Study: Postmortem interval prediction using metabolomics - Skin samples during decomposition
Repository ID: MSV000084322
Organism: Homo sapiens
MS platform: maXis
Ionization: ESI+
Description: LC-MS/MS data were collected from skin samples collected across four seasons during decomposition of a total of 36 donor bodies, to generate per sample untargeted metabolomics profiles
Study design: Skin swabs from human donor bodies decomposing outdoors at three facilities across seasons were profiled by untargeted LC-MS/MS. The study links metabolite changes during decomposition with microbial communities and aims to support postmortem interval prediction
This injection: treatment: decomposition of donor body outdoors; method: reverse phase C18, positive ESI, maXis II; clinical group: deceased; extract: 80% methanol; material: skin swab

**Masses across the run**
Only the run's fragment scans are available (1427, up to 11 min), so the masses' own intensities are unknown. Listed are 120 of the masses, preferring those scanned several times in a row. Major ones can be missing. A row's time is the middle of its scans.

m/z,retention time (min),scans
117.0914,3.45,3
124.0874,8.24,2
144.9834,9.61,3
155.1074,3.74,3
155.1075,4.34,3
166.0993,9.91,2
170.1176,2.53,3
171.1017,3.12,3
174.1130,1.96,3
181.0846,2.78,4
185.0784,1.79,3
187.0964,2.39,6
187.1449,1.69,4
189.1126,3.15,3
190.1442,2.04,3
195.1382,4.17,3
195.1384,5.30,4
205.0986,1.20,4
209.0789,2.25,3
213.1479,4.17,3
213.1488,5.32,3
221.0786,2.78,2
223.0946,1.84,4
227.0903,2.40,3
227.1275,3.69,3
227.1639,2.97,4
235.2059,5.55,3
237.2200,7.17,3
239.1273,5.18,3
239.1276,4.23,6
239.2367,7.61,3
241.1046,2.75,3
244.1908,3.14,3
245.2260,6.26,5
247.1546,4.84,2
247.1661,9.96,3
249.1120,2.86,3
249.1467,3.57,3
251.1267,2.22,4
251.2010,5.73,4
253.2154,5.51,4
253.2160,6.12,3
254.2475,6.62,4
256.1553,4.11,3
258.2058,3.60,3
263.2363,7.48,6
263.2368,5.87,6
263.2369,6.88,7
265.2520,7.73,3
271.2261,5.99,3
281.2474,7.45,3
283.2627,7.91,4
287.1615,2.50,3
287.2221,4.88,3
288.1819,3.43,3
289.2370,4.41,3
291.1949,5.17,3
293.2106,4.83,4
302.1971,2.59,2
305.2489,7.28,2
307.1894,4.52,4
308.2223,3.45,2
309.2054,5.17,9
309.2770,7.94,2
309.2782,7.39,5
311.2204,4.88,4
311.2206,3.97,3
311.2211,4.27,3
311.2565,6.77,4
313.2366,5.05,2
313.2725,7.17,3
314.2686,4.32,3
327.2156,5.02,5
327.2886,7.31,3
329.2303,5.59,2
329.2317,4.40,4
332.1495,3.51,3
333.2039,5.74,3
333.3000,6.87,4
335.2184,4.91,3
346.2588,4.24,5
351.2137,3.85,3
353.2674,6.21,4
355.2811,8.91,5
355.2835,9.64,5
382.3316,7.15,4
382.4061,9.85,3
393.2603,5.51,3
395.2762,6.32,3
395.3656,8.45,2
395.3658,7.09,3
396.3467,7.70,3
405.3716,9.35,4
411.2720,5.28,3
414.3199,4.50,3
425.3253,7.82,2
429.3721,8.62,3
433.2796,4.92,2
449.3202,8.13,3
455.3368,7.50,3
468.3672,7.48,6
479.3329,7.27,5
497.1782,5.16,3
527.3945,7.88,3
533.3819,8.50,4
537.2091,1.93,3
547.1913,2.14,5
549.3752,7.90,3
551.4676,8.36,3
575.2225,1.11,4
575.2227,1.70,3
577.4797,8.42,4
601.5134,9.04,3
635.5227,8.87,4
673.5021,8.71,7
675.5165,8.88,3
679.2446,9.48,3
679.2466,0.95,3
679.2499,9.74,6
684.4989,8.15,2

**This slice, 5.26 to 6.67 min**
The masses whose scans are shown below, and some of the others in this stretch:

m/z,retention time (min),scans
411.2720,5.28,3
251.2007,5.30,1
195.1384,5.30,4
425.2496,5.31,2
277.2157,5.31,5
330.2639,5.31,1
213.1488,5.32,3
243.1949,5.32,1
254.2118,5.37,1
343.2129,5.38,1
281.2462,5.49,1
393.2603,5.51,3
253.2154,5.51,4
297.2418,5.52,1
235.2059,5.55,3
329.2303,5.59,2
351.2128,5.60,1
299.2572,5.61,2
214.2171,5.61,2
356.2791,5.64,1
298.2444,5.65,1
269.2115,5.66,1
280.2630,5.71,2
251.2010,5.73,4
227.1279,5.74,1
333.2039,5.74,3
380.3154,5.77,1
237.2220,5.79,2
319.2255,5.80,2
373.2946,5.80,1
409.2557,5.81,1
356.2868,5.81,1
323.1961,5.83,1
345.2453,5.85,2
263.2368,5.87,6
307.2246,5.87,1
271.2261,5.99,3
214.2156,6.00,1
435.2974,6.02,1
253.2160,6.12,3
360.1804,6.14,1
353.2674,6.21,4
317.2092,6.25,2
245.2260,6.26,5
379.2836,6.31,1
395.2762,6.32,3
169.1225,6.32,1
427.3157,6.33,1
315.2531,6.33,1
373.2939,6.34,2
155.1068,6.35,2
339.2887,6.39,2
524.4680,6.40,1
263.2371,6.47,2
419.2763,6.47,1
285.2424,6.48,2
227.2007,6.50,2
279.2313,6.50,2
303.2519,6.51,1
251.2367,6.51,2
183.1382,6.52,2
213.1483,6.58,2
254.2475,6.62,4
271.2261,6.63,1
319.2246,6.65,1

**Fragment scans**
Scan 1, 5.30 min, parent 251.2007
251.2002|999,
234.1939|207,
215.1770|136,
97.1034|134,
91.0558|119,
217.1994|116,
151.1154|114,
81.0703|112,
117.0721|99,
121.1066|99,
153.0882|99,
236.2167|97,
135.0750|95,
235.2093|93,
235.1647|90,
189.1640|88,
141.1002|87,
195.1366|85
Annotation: Fragments with one fitting formula: 81.0703 C6H9+.

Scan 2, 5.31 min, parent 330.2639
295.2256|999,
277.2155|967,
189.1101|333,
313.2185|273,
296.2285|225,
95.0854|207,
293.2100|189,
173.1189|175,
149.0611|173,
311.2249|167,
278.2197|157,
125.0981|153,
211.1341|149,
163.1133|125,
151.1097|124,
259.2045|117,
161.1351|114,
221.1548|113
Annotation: C18H36NO4+; most likely C18H32O4 as [M+NH4]+. No structure assigned. Confidence 0.77.
Peaks:
  m/z 295.2256 C18H31O3+ (H2O + NH3 lost)
  m/z 277.2155 C18H29O2+ (2 H2O + NH3 lost)
  m/z 259.2045 C18H27O+
  m/z 189.1101 C9H17O4+
  m/z 173.1189 C9H17O3+
  m/z 163.1133 C11H15O+
  m/z 149.0611 C9H9O2+
  m/z 95.0854 C7H11+

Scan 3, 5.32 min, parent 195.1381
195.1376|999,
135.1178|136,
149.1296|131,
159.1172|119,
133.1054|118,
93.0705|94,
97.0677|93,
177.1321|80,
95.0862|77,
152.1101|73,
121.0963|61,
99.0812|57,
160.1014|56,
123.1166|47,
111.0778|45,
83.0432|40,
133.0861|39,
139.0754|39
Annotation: The ion is C12H19O2+.

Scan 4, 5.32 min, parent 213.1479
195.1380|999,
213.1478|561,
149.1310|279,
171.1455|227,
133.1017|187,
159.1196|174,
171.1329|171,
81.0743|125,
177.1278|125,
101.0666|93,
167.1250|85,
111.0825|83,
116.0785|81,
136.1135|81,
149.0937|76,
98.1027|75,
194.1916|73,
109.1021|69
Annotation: C12H21O3+; most likely C12H20O3 as [M+H]+. No structure assigned. Confidence 0.90.
Peaks:
  m/z 213.1478 precursor
  m/z 195.1380 C12H19O2+ (H2O lost)
  m/z 177.1278 C12H17O+ (2 H2O lost)
  m/z 149.1310 C11H17+ (CH2O2 + H2O lost)
  m/z 133.1017 C10H13+
  m/z 109.1021 C8H13+

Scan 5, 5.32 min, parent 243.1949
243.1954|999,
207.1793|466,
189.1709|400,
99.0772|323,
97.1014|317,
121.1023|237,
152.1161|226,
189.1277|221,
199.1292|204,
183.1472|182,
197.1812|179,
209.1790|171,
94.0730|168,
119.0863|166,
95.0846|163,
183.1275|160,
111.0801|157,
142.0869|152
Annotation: Best ion formula, uncertain: C14H27O3+. This scan alone may not settle the call. Much of the strong signal is not assigned to this ion.

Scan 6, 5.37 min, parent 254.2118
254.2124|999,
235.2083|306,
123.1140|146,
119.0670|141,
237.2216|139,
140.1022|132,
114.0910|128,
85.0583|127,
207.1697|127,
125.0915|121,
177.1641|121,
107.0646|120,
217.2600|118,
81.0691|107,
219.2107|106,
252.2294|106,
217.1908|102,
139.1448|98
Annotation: Best ion formula, uncertain: C15H28NO2+. The call may need more than this one scan.

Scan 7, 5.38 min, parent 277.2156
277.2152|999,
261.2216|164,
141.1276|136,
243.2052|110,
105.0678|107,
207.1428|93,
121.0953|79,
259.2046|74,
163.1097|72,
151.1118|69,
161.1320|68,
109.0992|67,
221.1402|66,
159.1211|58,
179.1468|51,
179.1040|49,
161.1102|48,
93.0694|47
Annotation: Best ion formula, uncertain: C18H29O2+.

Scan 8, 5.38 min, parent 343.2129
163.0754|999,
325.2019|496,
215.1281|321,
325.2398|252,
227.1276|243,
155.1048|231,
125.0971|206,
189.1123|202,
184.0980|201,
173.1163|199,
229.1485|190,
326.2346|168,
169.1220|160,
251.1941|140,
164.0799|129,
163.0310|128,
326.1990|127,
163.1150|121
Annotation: Mass differences fit H2O to 325.2019. Candidate ion formulas, none certain: C19H27N4O2+, score 0.23.

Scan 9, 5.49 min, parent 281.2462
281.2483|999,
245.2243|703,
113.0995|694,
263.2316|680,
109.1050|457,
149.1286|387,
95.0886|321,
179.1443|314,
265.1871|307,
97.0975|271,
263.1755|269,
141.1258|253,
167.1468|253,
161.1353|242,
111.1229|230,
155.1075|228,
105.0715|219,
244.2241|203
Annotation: The ion is C18H33O2+. Much of the strong signal is not assigned to this ion.

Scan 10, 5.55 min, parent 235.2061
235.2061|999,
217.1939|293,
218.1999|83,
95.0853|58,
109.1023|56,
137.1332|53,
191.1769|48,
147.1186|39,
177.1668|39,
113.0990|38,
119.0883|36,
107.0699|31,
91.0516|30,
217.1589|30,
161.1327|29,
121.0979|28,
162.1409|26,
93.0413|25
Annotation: Best ion formula, uncertain: C16H27O+. Confidence 0.82.
Peaks:
  m/z 235.2061 precursor
  m/z 217.1939 C16H25+ (H2O lost)
  m/z 161.1327 C12H17+ (C4H10O lost)
  m/z 147.1186 C11H15+ (C5H12O lost)
  m/z 137.1332 C10H17+ (C6H10O lost)
  m/z 109.1023 C8H13+
  m/z 95.0853 C7H11+

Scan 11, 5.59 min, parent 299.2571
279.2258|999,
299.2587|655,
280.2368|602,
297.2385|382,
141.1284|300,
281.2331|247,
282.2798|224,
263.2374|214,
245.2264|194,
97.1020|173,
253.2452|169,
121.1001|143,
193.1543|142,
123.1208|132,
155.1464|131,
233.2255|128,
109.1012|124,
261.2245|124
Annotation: Best ion formula, uncertain: C18H35O3+. Much of the strong signal is not assigned to this ion.

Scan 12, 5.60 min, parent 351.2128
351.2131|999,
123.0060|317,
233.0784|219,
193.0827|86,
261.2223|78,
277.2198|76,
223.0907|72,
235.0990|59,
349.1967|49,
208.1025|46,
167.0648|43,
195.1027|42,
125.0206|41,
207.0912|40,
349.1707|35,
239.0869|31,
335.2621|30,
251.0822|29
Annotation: Best ion formula, uncertain: C20H31O5+. This scan alone may not settle the call.

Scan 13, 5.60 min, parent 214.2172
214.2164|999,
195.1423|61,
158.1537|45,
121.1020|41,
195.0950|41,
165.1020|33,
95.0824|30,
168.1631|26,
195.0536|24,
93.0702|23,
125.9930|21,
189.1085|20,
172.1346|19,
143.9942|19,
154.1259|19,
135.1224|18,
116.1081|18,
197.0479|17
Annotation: The ion is C13H28NO+. This scan alone may not settle the call.

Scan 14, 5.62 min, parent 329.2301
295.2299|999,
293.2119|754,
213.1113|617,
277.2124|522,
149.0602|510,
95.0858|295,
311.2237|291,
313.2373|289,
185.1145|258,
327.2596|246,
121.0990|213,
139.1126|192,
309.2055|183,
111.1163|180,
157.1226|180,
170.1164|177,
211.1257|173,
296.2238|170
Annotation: Best ion formula, uncertain: C18H33O5+.

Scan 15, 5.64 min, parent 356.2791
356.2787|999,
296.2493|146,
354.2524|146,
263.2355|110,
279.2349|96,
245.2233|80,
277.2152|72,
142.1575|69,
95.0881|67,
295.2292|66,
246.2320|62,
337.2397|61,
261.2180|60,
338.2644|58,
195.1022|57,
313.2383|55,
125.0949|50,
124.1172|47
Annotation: Best ion formula, uncertain: C20H38NO4+. The call may need more than this one scan.

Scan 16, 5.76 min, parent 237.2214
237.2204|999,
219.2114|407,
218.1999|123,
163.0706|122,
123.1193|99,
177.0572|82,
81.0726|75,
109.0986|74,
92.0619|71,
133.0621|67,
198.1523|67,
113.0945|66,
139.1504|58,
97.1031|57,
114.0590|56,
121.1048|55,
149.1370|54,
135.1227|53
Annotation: The ion is C16H29O+.

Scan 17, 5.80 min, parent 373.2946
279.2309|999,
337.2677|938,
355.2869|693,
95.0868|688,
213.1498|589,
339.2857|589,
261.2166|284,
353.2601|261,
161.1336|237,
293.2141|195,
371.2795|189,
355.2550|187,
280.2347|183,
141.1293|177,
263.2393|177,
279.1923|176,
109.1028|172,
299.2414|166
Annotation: Best ion formula, uncertain: C21H41O5+. Much of the strong signal is not assigned to this ion.

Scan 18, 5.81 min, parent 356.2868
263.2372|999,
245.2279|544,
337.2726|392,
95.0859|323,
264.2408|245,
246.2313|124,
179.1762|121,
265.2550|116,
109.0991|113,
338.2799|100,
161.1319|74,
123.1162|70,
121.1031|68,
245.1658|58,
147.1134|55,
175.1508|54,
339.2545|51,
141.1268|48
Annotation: Likely the lipid MG 18:2 (C21H38O4, [M+H]+). What was isolated is the M+1 isotope of that ion. Confidence 0.87.

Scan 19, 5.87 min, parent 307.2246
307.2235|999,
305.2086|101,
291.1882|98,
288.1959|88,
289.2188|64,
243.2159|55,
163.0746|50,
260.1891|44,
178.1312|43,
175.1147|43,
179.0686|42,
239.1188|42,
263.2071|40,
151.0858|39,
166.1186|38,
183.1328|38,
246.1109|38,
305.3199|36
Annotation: Best ion formula, uncertain: C19H31O3+.

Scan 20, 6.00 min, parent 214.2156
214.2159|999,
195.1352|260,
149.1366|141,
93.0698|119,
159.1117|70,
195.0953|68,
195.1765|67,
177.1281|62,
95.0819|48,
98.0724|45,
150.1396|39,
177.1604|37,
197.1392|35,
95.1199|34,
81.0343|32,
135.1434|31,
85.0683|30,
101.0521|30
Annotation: No annotation.

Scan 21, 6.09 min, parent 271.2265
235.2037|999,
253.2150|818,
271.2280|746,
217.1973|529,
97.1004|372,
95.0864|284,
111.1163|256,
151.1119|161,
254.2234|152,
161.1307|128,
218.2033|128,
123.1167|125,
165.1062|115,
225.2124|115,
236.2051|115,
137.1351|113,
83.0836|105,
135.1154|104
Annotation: The ion is C16H31O3+. Confidence 0.94.
Peaks:
  m/z 271.2280 precursor
  m/z 253.2150 C16H29O2+ (H2O lost)
  m/z 235.2037 C16H27O+ (2 H2O lost)
  m/z 217.1973 C16H25+ (3 H2O lost)
  m/z 135.1154 C10H15+
  m/z 123.1167 C9H15+
  m/z 111.1163 C8H15+
  m/z 97.1004 C7H13+
  m/z 95.0864 C7H11+

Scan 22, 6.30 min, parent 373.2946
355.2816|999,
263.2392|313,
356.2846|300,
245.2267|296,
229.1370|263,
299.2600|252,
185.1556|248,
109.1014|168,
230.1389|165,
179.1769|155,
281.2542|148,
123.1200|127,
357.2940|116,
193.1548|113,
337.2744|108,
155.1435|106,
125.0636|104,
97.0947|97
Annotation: The ion is C21H41O5+. Confidence 0.92.
Peaks:
  m/z 355.2816 C21H39O4+ (H2O lost)
  m/z 337.2744 C21H37O3+ (2 H2O lost)
  m/z 299.2600 C18H35O3+ (C3H6O2 lost)
  m/z 263.2392 C18H31O+
  m/z 245.2267 C18H29+
  m/z 185.1556 C11H21O2+
  m/z 155.1435 C10H19O+
  m/z 109.1014 C8H13+

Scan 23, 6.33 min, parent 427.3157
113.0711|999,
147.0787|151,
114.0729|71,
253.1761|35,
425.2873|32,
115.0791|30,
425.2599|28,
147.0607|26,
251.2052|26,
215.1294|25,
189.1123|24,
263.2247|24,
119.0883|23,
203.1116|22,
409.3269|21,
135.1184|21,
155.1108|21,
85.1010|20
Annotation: The ion is C23H43N2O5+. Another ion of the same compound would help confirm this. Confidence 0.94.
Peaks:
  m/z 113.0711 C5H9N2O+

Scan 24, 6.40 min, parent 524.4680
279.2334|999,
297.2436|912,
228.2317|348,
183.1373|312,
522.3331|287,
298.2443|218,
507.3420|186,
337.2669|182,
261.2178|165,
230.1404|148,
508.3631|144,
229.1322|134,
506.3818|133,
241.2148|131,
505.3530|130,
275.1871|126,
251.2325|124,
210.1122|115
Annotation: Candidate ion formulas, none certain: C32H62NO4+, score 0.44.

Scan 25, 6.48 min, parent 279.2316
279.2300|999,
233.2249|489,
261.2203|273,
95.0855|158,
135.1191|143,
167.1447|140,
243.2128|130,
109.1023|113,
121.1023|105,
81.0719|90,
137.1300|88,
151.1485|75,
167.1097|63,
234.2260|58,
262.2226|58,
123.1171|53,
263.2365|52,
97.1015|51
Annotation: The ion is C18H31O2+. Confidence 1.00.
Peaks:
  m/z 279.2300 precursor
  m/z 261.2203 C18H29O+ (H2O lost)
  m/z 243.2128 C18H27+ (2 H2O lost)
  m/z 233.2249 C17H29+ (CH2O2 lost)
  m/z 167.1447 C11H19O+
  m/z 151.1485 C11H19+
  m/z 123.1171 C9H15+
  m/z 121.1023 C9H13+
  m/z 109.1023 C8H13+
  m/z 97.1015 C7H13+
  m/z 95.0855 C7H11+

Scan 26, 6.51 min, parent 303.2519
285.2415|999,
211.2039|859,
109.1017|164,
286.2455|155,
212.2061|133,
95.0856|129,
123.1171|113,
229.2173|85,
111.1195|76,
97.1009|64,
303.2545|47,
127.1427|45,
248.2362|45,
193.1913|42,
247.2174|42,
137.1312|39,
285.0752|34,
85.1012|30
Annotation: [M+H]+ of C17H34O4. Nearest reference: MG 14:0; the fit is partial. Compound class: monoacylglycerol.
Peaks:
  m/z 303.2545 precursor
  m/z 285.2415 C17H33O3+ (H2O lost)
  m/z 229.2173 C14H29O2+ (C3H6O2 lost)
  m/z 211.2039 C14H27O+ (C3H8O3 lost)
  m/z 137.1312 C10H17+
  m/z 123.1171 C9H15+
  m/z 109.1017 C8H13+
  m/z 97.1009 C7H13+
  m/z 95.0856 C7H11+
  m/z 85.1012 C6H13+

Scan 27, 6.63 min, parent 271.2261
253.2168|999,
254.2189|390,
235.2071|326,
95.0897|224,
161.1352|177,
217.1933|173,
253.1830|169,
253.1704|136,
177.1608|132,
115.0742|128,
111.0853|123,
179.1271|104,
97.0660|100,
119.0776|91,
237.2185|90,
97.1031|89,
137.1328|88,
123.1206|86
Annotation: The ion is C16H31O3+. Confidence 0.91.
Peaks:
  m/z 253.2168 C16H29O2+ (H2O lost)
  m/z 235.2071 C16H27O+ (2 H2O lost)
  m/z 217.1933 C16H25+ (3 H2O lost)
  m/z 137.1328 C10H17+
  m/z 115.0742 C6H11O2+
  m/z 97.0660 C6H9O+
Candidates for C16H30O3 [M+H]+, with the chance of each:
  13-butyl-4-hydroxy-oxacyclotridecan-2-one, CCCCC1CCCCCCCCC(O)CC(=O)O1 (0.10)
  8-Oxohexadecanoic acid, CCCCCCCCC(=O)CCCCCCC(=O)O (0.05)
  other (0.85)

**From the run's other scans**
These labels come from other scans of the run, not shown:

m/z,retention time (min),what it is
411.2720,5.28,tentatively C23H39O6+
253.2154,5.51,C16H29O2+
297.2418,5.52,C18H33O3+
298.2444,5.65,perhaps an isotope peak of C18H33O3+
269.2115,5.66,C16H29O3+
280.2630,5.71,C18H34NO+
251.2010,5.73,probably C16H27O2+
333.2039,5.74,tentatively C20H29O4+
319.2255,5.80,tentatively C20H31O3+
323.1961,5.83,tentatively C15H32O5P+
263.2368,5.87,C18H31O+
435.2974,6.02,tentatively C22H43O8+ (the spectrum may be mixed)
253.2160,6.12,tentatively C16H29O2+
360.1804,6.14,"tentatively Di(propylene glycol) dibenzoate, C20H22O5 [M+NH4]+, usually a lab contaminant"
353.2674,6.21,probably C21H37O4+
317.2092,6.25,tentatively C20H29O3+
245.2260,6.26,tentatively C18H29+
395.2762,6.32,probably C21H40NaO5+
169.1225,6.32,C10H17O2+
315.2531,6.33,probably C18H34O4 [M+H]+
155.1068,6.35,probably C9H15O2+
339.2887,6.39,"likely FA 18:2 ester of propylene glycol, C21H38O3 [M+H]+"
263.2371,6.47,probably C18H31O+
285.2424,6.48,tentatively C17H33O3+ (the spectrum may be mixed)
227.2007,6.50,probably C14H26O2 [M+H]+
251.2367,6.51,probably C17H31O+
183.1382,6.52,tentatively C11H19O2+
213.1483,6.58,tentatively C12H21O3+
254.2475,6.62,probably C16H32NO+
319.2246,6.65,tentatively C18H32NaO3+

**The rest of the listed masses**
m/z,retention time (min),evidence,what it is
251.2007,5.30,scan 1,no label
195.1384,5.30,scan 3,probably C12H19O2+
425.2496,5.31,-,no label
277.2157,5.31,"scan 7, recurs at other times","tentatively C18H29O2+ (perhaps background, or a peak's tail)"
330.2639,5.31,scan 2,probably C18H32O4 [M+NH4]+
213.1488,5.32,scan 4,probably C12H20O3 [M+H]+
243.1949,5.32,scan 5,tentatively C14H27O3+ (the spectrum may be mixed)
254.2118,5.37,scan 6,tentatively C15H28NO2+
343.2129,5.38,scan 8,no label
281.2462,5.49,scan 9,probably C18H33O2+ (the spectrum may be mixed)
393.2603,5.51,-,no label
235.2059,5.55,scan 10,tentatively C16H27O+
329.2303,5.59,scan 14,tentatively C18H33O5+
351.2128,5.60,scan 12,tentatively C20H31O5+
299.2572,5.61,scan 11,tentatively C18H35O3+ (the spectrum may be mixed)
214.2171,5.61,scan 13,probably C13H28NO+
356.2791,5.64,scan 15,tentatively C20H38NO4+
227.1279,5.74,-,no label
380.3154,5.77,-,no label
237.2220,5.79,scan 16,probably C16H29O+
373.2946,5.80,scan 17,tentatively C21H41O5+ (the spectrum may be mixed)
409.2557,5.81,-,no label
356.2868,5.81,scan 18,perhaps an isotope peak of C21H39O4+
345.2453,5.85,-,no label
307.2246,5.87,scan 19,tentatively C19H31O3+
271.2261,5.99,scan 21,C16H31O3+
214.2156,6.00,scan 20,no label
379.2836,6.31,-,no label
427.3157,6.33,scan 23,probably C23H43N2O5+
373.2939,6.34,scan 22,C21H41O5+
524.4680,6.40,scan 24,no label
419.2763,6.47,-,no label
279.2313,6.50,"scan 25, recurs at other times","C18H31O2+ (perhaps background, or a peak's tail)"
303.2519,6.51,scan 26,"tentatively MG 14:0 or an isomer, C17H34O4 [M+H]+"
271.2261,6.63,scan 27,C16H31O3+